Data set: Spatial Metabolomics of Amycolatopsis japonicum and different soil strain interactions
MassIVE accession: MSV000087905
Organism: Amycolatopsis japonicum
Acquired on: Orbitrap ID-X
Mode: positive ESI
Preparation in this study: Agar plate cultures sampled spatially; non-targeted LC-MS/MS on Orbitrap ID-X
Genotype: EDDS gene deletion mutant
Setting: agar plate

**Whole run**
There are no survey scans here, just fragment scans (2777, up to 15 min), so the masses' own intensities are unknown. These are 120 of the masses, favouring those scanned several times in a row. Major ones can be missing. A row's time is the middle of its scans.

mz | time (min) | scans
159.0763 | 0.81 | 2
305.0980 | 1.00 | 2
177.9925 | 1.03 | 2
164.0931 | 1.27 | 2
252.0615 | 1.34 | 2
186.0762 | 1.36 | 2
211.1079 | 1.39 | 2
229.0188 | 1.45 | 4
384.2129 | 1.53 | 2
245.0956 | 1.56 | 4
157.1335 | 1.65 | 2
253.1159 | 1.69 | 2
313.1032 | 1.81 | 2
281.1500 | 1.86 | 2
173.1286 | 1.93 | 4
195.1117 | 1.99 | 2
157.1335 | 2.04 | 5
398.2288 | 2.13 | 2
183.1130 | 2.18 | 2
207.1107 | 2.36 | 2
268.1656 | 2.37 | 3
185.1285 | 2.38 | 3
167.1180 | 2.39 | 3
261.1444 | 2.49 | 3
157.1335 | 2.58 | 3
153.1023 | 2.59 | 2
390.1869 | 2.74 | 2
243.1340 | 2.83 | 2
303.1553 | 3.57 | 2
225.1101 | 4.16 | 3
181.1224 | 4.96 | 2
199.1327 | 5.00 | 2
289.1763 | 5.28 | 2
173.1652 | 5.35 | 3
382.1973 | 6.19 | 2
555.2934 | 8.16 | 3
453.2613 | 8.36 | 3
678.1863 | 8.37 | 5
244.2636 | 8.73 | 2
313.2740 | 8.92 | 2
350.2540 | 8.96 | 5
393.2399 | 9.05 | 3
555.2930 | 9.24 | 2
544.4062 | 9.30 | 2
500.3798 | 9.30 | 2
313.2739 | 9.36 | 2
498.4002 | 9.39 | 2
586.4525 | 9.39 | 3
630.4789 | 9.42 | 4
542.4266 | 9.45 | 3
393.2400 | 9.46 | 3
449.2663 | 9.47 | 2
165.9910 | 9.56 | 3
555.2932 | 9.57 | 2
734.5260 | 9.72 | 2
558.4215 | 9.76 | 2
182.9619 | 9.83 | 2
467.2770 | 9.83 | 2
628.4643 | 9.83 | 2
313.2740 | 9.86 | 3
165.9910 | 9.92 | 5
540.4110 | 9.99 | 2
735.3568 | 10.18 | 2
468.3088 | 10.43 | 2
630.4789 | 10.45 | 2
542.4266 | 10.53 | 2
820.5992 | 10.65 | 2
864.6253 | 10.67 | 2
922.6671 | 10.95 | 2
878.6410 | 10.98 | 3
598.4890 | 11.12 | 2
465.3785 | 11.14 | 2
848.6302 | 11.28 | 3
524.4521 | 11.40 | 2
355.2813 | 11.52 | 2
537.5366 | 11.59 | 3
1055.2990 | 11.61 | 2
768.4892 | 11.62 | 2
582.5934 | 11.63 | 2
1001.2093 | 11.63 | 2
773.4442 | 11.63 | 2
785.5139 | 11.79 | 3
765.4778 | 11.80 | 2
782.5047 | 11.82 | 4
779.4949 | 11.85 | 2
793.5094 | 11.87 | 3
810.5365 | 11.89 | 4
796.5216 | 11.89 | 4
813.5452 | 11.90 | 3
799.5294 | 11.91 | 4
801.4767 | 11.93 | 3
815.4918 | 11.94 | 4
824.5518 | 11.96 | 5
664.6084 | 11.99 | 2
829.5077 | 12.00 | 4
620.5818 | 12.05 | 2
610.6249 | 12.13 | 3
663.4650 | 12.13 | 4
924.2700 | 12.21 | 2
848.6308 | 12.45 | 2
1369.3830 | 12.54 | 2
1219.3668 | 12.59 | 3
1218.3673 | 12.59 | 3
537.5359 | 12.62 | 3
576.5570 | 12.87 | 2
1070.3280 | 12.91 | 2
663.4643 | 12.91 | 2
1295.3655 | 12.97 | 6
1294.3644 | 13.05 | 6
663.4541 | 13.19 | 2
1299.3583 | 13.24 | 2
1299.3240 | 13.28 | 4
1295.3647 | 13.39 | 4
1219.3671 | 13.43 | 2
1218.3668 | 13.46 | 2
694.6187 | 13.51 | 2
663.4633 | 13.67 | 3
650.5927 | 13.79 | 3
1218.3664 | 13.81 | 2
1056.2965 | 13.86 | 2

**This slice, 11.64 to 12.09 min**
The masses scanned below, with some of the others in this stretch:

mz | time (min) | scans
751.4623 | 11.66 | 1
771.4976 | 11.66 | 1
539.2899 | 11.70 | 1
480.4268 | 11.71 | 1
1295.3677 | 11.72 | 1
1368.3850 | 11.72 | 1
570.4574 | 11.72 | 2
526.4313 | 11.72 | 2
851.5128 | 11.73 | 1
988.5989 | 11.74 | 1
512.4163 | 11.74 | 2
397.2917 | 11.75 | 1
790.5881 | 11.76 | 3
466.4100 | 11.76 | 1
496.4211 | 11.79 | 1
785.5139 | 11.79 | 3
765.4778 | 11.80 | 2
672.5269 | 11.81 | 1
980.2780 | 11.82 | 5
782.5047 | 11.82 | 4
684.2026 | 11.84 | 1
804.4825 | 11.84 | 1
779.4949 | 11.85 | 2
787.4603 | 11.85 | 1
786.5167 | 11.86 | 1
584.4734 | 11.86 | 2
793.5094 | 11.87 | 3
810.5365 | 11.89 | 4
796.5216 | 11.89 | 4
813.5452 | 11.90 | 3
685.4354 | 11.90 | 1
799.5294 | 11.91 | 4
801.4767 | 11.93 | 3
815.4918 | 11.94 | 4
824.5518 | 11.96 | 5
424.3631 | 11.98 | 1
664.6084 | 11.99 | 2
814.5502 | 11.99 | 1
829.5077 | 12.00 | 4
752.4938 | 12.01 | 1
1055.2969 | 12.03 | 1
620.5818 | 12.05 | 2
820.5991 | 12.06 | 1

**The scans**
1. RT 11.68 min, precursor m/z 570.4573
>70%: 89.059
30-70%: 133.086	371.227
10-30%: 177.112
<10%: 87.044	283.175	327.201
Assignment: C29H64NO9+; most likely C29H60O9 as [M+NH4]+. No structure assigned. Estimated probability 0.96. Likely class: Organooxygen compounds.
Annotated peaks:
  87.044 C4H7O2+
  89.059 C4H9O2+
  133.086 C6H13O3+
  177.112 C8H17O4+
  283.175 C12H27O7+
  327.201 C14H31O8+
  371.227 C16H35O9+
Chance of each structure for C29H60O9 [M+NH4]+:
  CCCCCCCCCCCC(C)OCCOCCOCCOCCOCCOCCOCCOCCO, p=0.26
  CCCCCCCCCCCCCOCCOCCOCCOCCOCCOCCOCCOCCO, p=0.14
  CCCCCCCCCCC(CC)OCCOCCOCCOCCOCCOCCOCCOCCO (in silico), p=0.04
  CCCCCCC(CCCCCC)OCCOCCOCCOCCOCCOCCOCCOCCO (in silico), p=0.03
  none of these, p=0.53

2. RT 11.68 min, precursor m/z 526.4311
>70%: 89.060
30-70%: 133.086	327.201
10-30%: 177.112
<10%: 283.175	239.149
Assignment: C27H60NO8+; most likely C27H56O8 as [M+NH4]+. No structure assigned. Estimated probability 0.99. Likely class: Organooxygen compounds.
Annotated peaks:
  239.149 C10H23O6+
  283.175 C12H27O7+
  327.201 C14H31O8+
Chance of each structure for C27H56O8 [M+NH4]+:
  CCCCCCCCCCCCCOCCOCCOCCOCCOCCOCCOCCO, p=0.19
  CCCCCCCCCCCC(C)OCCOCCOCCOCCOCCOCCOCCO (in silico), p=0.10
  none of these, p=0.71

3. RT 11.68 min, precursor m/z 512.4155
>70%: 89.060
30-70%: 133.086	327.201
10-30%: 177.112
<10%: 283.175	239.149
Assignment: C26H58NO8+; most likely C26H54O8 as [M+NH4]+. No structure assigned. Estimated probability 0.96. Likely class: Organooxygen compounds.
Annotated peaks:
  89.060 C4H9O2+
  133.086 C6H13O3+
  177.112 C8H17O4+
  239.149 C10H23O6+
  283.175 C12H27O7+
  327.201 C14H31O8+

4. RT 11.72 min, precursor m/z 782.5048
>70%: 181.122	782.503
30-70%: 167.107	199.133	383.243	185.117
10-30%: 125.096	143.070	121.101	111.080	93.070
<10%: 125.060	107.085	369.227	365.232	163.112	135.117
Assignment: Level 2: Dinactin | C42H68O12 | [M+NH4]+ | C1C(C)OC(=O)C(C)C2CCC(CC(CC)OC(=O)C(C)C3CCC(CC(C)OC(=O)C(C)C4CCC(CC(CC)OC(=O)C(C)C5CCC1O5)O4)O3)O2 Regioisomers cannot be ruled out by MS2. Compound class: Phenylpropanoids and polyketides > Macrolides and analogues.
Annotated peaks:
  93.070 C7H9+
  111.080 C7H11O+
  121.101 C9H13+
  125.096 C8H13O+
  143.070 C7H11O3+
  163.112 C11H15O+
  167.107 C10H15O2+
  181.122 C11H17O2+
  185.117 C10H17O3+
  199.133 C11H19O3+
  365.232 C21H33O5+
  369.227 C20H33O6+
  383.243 C21H35O6+
  782.503 C42H72NO12+ precursor

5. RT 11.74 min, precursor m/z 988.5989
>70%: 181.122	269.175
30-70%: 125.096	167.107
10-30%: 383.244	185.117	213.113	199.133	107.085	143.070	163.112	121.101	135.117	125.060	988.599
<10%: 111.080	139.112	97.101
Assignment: Low-mass fragments fit 167.107 C10H15O2+, 163.112 C11H15O+, 143.070 C7H11O3+, 139.112 C9H15O+, 135.117 C10H15+, 125.096 C8H13O+, 125.060 C7H9O2+, 121.101 C9H13+, 111.080 C7H11O+, 107.085 C8H11+, 97.101 C7H13+.

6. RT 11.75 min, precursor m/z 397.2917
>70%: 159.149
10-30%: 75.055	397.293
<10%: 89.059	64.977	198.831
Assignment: Low-mass fragments fit 159.149 C8H19N2O+, 89.059 C4H9O2+, 75.055 C2H7N2O+.

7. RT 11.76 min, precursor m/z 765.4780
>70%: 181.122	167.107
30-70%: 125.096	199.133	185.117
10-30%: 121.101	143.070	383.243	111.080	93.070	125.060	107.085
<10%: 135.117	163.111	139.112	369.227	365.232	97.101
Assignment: Appears at about the same time as scan 4, and the two masses fit one molecule, C42H68O12, as [M+NH4]+ there and [M+H]+ here. So this ion is probably C42H69O12+.
Annotated peaks:
  93.070 C7H9+
  97.101 C7H13+
  107.085 C8H11+
  111.080 C7H11O+
  121.101 C9H13+
  125.060 C7H9O2+
  125.096 C8H13O+
  135.117 C10H15+
  139.112 C9H15O+
  143.070 C7H11O3+
  163.111 C11H15O+
  167.107 C10H15O2+
  181.122 C11H17O2+
  185.117 C10H17O3+
  199.133 C11H19O3+
  365.232 C21H33O5+
  369.227 C20H33O6+
  383.243 C21H35O6+

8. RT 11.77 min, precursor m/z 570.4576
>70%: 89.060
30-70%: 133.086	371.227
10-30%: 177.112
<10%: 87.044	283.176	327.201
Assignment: C29H64NO9+; most likely C29H60O9 as [M+NH4]+. No structure assigned. Estimated probability 0.96. Likely class: Organooxygen compounds.
Annotated peaks:
  87.044 C4H7O2+
  89.060 C4H9O2+
  133.086 C6H13O3+
  177.112 C8H17O4+
  283.176 C12H27O7+
  327.201 C14H31O8+
  371.227 C16H35O9+
Chance of each structure for C29H60O9 [M+NH4]+:
  CCCCCCCCCCCC(C)OCCOCCOCCOCCOCCOCCOCCOCCO, p=0.26
  CCCCCCCCCCCCCOCCOCCOCCOCCOCCOCCOCCOCCO, p=0.14
  CCCCCCCCCCC(CC)OCCOCCOCCOCCOCCOCCOCCOCCO (in silico), p=0.04
  CCCCCCC(CCCCCC)OCCOCCOCCOCCOCCOCCOCCOCCO (in silico), p=0.03
  none of these, p=0.53

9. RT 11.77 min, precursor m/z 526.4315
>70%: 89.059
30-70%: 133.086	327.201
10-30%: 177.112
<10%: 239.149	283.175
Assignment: C27H60NO8+; most likely C27H56O8 as [M+NH4]+. No structure assigned. Estimated probability 0.99. Likely class: Organooxygen compounds.
Annotated peaks:
  239.149 C10H23O6+
  283.175 C12H27O7+
  327.201 C14H31O8+
Chance of each structure for C27H56O8 [M+NH4]+:
  CCCCCCCCCCCCCOCCOCCOCCOCCOCCOCCOCCO, p=0.19
  CCCCCCCCCCCC(C)OCCOCCOCCOCCOCCOCCOCCO (in silico), p=0.10
  none of these, p=0.71

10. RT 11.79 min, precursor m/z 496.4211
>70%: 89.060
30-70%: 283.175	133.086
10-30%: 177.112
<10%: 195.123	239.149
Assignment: C26H58NO7+; most likely C26H54O7 as [M+NH4]+. No structure assigned. Estimated probability 0.92. Likely class: Organooxygen compounds.
Annotated peaks:
  195.123 C8H19O5+
  239.149 C10H23O6+
  283.175 C12H27O7+

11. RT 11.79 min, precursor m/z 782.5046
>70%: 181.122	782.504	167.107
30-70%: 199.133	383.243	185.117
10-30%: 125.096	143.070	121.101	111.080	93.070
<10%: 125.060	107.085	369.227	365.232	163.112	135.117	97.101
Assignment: Level 2: Dinactin | C42H68O12 | [M+NH4]+ | CCC1CC2CCC(O2)C(C)C(=O)OC(C)CC2CCC(O2)C(C)C(=O)OC(CC)CC2CCC(O2)C(C)C(=O)OC(C)CC2CCC(O2)C(C)C(=O)O1 Stereochemistry is not determined. Class: Phenylpropanoids and polyketides > Macrolides and analogues.
Annotated peaks:
  93.070 C7H9+
  111.080 C7H11O+
  121.101 C9H13+
  125.096 C8H13O+
  143.070 C7H11O3+
  163.112 C11H15O+
  167.107 C10H15O2+
  181.122 C11H17O2+
  185.117 C10H17O3+
  199.133 C11H19O3+
  365.232 C21H33O5+
  369.227 C20H33O6+
  383.243 C21H35O6+
  782.504 C42H72NO12+ precursor

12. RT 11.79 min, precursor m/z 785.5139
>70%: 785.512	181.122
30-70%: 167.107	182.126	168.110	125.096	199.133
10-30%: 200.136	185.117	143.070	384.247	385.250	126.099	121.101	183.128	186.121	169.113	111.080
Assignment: Low-mass fragments fit 167.107 C10H15O2+, 143.070 C7H11O3+, 125.096 C8H13O+, 121.101 C9H13+, 111.080 C7H11O+.

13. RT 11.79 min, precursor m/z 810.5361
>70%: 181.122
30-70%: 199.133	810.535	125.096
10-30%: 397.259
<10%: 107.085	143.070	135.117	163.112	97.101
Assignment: [M+NH4]+ of C44H72O12; a weak lead is CCC1CC2CCC(O2)C(C)C(=O)OC(C(C)C)CC2CCC(O2)C(C)C(=O)OC(CC)CC2CCC(O2)C(C)C(=O)OC(C)CC2CCC(O2)C(C)C(=O)O1 or something close to it. Estimated probability 0.53.
Annotated peaks:
  97.101 C7H13+
  107.085 C8H11+
  125.096 C8H13O+
  135.117 C10H15+
  143.070 C7H11O3+
  163.112 C11H15O+
  181.122 C11H17O2+
  199.133 C11H19O3+
  397.259 C22H37O6+
  810.535 C44H76NO12+ precursor

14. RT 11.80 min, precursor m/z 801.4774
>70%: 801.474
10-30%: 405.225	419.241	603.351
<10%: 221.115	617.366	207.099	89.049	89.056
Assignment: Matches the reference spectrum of Trinactin. Formula C43H70O12, ion [M+Na]+, structure C1(=O)OC(CC)CC2CCC(O2)C(C)C(=O)OC(C)CC2CCC(O2)C(C)C(=O)OC(CC)CC2CCC(O2)C(C)C(=O)OC(CC)CC2CCC(O2)C1C. Compound class: Phenylpropanoids and polyketides > Macrolides and analogues.
Annotated peaks:
  207.099 C10H16NaO3+
  221.115 C11H18NaO3+
  801.474 C43H70NaO12+ precursor

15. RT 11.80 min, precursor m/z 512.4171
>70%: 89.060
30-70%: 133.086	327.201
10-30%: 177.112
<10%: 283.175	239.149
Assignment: C26H58NO8+; most likely C26H54O8 as [M+NH4]+. No structure assigned. Estimated probability 0.96. Likely class: Organooxygen compounds.
Annotated peaks:
  89.060 C4H9O2+
  133.086 C6H13O3+
  177.112 C8H17O4+
  239.149 C10H23O6+
  283.175 C12H27O7+
  327.201 C14H31O8+

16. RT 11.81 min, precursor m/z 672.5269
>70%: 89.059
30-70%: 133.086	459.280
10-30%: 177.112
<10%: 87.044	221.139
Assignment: C34H74NO11+; most likely C34H70O11 as [M+NH4]+. No structure assigned. Estimated probability 0.93. Likely class: Organooxygen compounds.
Annotated peaks:
  87.044 C4H7O2+
  89.059 C4H9O2+
  133.086 C6H13O3+
  177.112 C8H17O4+
  221.139 C10H21O5+
  459.280 C20H43O11+
Chance of each structure for C34H70O11 [M+NH4]+:
  CCCCCCCCCCCCCCOCCOCCOCCOCCOCCOCCOCCOCCOCCOCCO, p=0.28
  CCCCCCCCCCCCC(C)OCCOCCOCCOCCOCCOCCOCCOCCOCCOCCO (in silico), p=0.05
  none of these, p=0.67

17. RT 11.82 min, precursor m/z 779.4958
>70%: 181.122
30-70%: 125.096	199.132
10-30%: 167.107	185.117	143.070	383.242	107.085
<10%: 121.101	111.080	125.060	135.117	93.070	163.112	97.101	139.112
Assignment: Comes out with scan 14, and the two masses fit one molecule, C43H70O12, as [M+Na]+ there and [M+H]+ here. Without that clue: [M+H]+ of C43H70O12; a weak lead is CCC1CC2CCC(O2)C(C)C(=O)OC(C)CC2CCC(O2)C(C)C(=O)OC(C(C)C)CC2CCC(O2)C(C)C(=O)OC(C)CC2CCC(O2)C(C)C(=O)O1 or something close to it. Estimated probability 0.51. Likely class: Macrolides and analogues.
Annotated peaks:
  93.070 C7H9+
  97.101 C7H13+
  107.085 C8H11+
  111.080 C7H11O+
  121.101 C9H13+
  125.060 C7H9O2+
  125.096 C8H13O+
  135.117 C10H15+
  139.112 C9H15O+
  143.070 C7H11O3+
  163.112 C11H15O+
  167.107 C10H15O2+
  181.122 C11H17O2+
  185.117 C10H17O3+
  199.132 C11H19O3+
  383.242 C21H35O6+

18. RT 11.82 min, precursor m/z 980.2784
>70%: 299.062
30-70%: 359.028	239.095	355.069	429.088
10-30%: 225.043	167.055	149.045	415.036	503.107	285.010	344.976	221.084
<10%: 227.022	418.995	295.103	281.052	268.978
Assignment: Reads as siloxane background ion. Estimated probability 0.95.

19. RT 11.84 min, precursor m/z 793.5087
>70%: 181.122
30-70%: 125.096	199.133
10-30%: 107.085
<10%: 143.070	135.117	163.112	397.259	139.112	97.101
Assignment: Appears at about the same time as scan 13, and the two masses fit one molecule, C44H72O12, as [M+NH4]+ there and [M+H]+ here. That would make the ion C44H73O12+.
Annotated peaks:
  97.101 C7H13+
  107.085 C8H11+
  125.096 C8H13O+
  135.117 C10H15+
  139.112 C9H15O+
  143.070 C7H11O3+
  163.112 C11H15O+
  181.122 C11H17O2+
  199.133 C11H19O3+
  397.259 C22H37O6+

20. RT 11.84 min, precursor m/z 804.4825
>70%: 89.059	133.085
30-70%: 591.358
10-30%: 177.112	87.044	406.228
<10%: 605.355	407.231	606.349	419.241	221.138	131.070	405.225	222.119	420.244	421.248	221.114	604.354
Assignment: Low-mass fragments fit 133.085 C6H13O3+, 131.070 C6H11O3+, 89.059 C4H9O2+, 87.044 C4H7O2+.

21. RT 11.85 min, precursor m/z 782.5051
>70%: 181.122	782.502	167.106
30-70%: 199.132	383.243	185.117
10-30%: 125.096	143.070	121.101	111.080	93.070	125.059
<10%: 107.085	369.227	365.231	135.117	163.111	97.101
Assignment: [M+NH4]+, C42H68O12, C1CC2CC(C)OC(=O)C(C)C3CCC(CC(CC)OC(=O)C(C)C4CCC(CC(C)OC(=O)C(C)C5CCC(CC(CC)OC(=O)C(C)C1O2)O5)O4)O3, Dinactin [level 2] No standard was run, so an isomer is possible. Compound class: Phenylpropanoids and polyketides > Macrolides and analogues.
Annotated peaks:
  93.070 C7H9+
  111.080 C7H11O+
  121.101 C9H13+
  125.096 C8H13O+
  143.070 C7H11O3+
  163.111 C11H15O+
  167.106 C10H15O2+
  181.122 C11H17O2+
  185.117 C10H17O3+
  199.132 C11H19O3+
  365.231 C21H33O5+
  369.227 C20H33O6+
  383.243 C21H35O6+
  782.502 C42H72NO12+ precursor

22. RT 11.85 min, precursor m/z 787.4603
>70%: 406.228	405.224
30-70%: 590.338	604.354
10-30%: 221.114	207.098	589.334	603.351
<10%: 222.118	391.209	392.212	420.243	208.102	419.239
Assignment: Appears at about the same time as scan 4, and together they fit one molecule, C42H68O12, as [M+NH4]+ there and [M+Na]+ here. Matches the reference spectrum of Dinactin. Formula C42H68O12, ion [M+Na]+, structure CCC1CC2CCC(O2)C(C)C(=O)OC(C)CC2CCC(O2)C(C)C(=O)OC(CC)CC2CCC(O2)C(C)C(=O)OC(C)CC2CCC(O2)C(C)C(=O)O1. Belongs to Phenylpropanoids and polyketides / Macrolides and analogues.
Annotated peaks:
  207.098 C10H16NaO3+
  221.114 C11H18NaO3+
  391.209 C20H32NaO6+
  405.224 C21H34NaO6+
  406.228 C30H30O+•
  419.239 C22H36NaO6+

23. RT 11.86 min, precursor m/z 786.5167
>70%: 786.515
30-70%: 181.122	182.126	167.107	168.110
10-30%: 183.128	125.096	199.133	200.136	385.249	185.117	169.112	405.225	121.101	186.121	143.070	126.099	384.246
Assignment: Low-mass fragments fit 167.107 C10H15O2+, 143.070 C7H11O3+, 125.096 C8H13O+, 121.101 C9H13+.

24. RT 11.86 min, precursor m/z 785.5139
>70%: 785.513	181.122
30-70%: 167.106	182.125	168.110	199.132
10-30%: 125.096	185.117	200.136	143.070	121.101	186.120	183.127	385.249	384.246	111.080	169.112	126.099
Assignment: Low-mass fragments fit 143.070 C7H11O3+, 125.096 C8H13O+, 121.101 C9H13+.

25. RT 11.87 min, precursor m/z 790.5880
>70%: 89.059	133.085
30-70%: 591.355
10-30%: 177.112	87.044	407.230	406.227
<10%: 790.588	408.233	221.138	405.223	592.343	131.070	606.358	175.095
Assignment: C39H84NO14+; most likely C39H80O14 as [M+NH4]+. No structure assigned. Estimated probability 0.76. Likely class: Organooxygen compounds.
Annotated peaks:
  87.044 C4H7O2+
  89.059 C4H9O2+
  131.070 C6H11O3+
  133.085 C6H13O3+
  175.095 C8H15O4+
  177.112 C8H17O4+
  221.138 C10H21O5+
  407.230 C22H33NO6+•
  790.588 C39H84NO14+ precursor

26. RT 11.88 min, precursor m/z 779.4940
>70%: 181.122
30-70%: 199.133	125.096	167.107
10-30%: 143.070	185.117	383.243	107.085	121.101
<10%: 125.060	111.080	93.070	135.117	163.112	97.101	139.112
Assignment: Comes out with scan 14, and the two masses fit one molecule, C43H70O12, as [M+Na]+ there and [M+H]+ here. Going by this scan only: [M+H]+ of C43H70O12; a weak lead is CCC1CC2CCC(O2)C(C)C(=O)OC(C)CC2CCC(O2)C(C)C(=O)OC(C(C)C)CC2CCC(O2)C(C)C(=O)OC(C)CC2CCC(O2)C(C)C(=O)O1 or something close to it. Estimated probability 0.51. Likely class: Macrolides and analogues.
Annotated peaks:
  93.070 C7H9+
  97.101 C7H13+
  107.085 C8H11+
  111.080 C7H11O+
  121.101 C9H13+
  125.060 C7H9O2+
  125.096 C8H13O+
  135.117 C10H15+
  139.112 C9H15O+
  143.070 C7H11O3+
  163.112 C11H15O+
  167.107 C10H15O2+
  181.122 C11H17O2+
  185.117 C10H17O3+
  199.133 C11H19O3+
  383.243 C21H35O6+

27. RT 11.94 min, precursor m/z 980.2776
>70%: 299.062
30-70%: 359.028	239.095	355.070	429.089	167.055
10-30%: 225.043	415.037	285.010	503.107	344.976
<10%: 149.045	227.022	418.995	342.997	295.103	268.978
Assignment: Reads as siloxane background ion. Estimated probability 0.95.

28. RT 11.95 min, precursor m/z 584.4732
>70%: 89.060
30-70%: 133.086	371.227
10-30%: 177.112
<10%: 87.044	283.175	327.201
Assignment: [M+NH4]+ of C30H62O9; a weak lead is CCCCCCCCCCCCCCOCCOCCOCCOCCOCCOCCOCCOCCO or something close to it. Estimated probability 0.60. Likely class: Organooxygen compounds.
Annotated peaks:
  87.044 C4H7O2+
  89.060 C4H9O2+
  133.086 C6H13O3+
  177.112 C8H17O4+
  283.175 C12H27O7+
  327.201 C14H31O8+
  371.227 C16H35O9+

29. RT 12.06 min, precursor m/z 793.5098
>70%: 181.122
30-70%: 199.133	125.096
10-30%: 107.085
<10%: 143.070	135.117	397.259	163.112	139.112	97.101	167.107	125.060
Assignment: This mass peaks at the same time as that of scan 13, and together they fit one molecule, C44H72O12, as [M+NH4]+ there and [M+H]+ here. The ion is then C44H73O12+.
Annotated peaks:
  97.101 C7H13+
  107.085 C8H11+
  125.060 C7H9O2+
  125.096 C8H13O+
  135.117 C10H15+
  139.112 C9H15O+
  143.070 C7H11O3+
  163.112 C11H15O+
  167.107 C10H15O2+
  181.122 C11H17O2+
  199.133 C11H19O3+
  397.259 C22H37O6+

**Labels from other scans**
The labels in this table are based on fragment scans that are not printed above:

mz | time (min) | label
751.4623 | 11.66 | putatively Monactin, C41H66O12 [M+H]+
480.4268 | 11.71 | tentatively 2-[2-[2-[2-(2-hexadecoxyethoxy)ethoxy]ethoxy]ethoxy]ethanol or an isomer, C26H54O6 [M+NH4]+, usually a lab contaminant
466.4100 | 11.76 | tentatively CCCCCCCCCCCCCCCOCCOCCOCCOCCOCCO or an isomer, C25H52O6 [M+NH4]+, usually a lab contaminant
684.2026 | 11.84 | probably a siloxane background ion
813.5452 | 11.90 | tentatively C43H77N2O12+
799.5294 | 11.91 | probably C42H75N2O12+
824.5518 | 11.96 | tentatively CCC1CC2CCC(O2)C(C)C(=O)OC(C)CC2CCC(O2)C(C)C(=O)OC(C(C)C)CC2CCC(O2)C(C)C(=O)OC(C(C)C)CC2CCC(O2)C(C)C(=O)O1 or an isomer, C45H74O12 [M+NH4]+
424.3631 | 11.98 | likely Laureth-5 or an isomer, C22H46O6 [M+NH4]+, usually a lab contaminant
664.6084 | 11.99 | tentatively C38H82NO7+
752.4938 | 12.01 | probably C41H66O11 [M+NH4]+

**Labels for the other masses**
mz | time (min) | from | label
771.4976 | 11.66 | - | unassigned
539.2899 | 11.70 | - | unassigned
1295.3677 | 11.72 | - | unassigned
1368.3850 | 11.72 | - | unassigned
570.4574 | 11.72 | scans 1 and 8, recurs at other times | probably C29H60O9 [M+NH4]+ (perhaps background, or a peak's tail)
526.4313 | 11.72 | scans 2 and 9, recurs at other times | probably C27H56O8 [M+NH4]+ (perhaps background, or a peak's tail)
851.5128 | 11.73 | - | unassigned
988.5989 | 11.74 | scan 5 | unassigned
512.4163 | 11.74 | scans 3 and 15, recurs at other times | probably C26H54O8 [M+NH4]+ (perhaps background, or a peak's tail)
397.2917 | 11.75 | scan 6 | unassigned
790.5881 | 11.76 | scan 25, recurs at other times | probably C39H80O14 [M+NH4]+ (perhaps background, or a peak's tail)
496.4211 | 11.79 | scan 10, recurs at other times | probably C26H54O7 [M+NH4]+ (perhaps background, or a peak's tail)
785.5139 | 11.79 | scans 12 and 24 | unassigned
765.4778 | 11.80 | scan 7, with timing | probably [M+H]+ of the molecule that gives 782.5047 (putatively Dinactin)
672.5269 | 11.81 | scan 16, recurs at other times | probably C34H70O11 [M+NH4]+ (perhaps background, or a peak's tail)
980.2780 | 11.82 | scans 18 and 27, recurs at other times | probably a siloxane background ion (perhaps background, or a peak's tail)
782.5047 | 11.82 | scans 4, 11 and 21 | putatively Dinactin, C42H68O12 [M+NH4]+
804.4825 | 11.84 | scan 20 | unassigned
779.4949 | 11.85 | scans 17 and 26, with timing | tentatively CCC1CC2CCC(O2)C(C)C(=O)OC(C)CC2CCC(O2)C(C)C(=O)OC(C(C)C)CC2CCC(O2)C(C)C(=O)OC(C)CC2CCC(O2)C(C)C(=O)O1 or an isomer, C43H70O12 [M+H]+, though it may just be [M+H]+ of the molecule that gives 801.4767 (putatively Trinactin)
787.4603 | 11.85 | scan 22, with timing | probably [M+Na]+ of the molecule that gives 782.5047 (putatively Dinactin)
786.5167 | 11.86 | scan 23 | unassigned
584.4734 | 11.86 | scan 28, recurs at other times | tentatively CCCCCCCCCCCCCCOCCOCCOCCOCCOCCOCCOCCOCCO or an isomer, C30H62O9 [M+NH4]+, usually a lab contaminant (perhaps background, or a peak's tail)
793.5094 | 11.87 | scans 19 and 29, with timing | probably [M+H]+ of the molecule that gives 810.5365 (C44H72O12)
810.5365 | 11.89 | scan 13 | tentatively CCC1CC2CCC(O2)C(C)C(=O)OC(C(C)C)CC2CCC(O2)C(C)C(=O)OC(CC)CC2CCC(O2)C(C)C(=O)OC(C)CC2CCC(O2)C(C)C(=O)O1 or an isomer, C44H72O12 [M+NH4]+
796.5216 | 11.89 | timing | probably [M+NH4]+ of the molecule that gives 801.4767 (putatively Trinactin)
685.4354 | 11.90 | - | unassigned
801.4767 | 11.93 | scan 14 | putatively Trinactin, C43H70O12 [M+Na]+
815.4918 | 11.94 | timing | probably [M+Na]+ of the molecule that gives 810.5365 (C44H72O12)
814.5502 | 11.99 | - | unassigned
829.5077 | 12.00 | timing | probably [M+Na]+ of the molecule that gives 824.5518 (C45H74O12)
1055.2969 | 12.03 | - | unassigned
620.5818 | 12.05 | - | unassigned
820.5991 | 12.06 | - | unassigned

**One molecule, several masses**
- At 11.82 min, 3 masses probably come from one molecule, putatively Dinactin (C42H68O12): 782.5047 [M+NH4]+, 765.4778 [M+H]+ and 787.4603 [M+Na]+.
- At 11.89 min, 3 masses probably come from one molecule, tentatively CCC1CC2CCC(O2)C(C)C(=O)OC(C(C)C)CC2CCC(O2)C(C)C(=O)OC(CC)CC2CCC(O2)C(C)C(=O)OC(C)CC2CCC(O2)C(C)C(=O)O1 or an isomer (C44H72O12): 810.5365 [M+NH4]+, 793.5094 [M+H]+ and 815.4918 [M+Na]+.
- At 11.93 min, 2 masses probably come from one molecule, putatively Trinactin (C43H70O12): 801.4767 [M+Na]+ and 796.5216 [M+NH4]+.
- At 11.96 min, 2 masses probably come from one molecule, tentatively CCC1CC2CCC(O2)C(C)C(=O)OC(C)CC2CCC(O2)C(C)C(=O)OC(C(C)C)CC2CCC(O2)C(C)C(=O)OC(C(C)C)CC2CCC(O2)C(C)C(=O)O1 or an isomer (C45H74O12): 824.5518 [M+NH4]+ and 829.5077 [M+Na]+.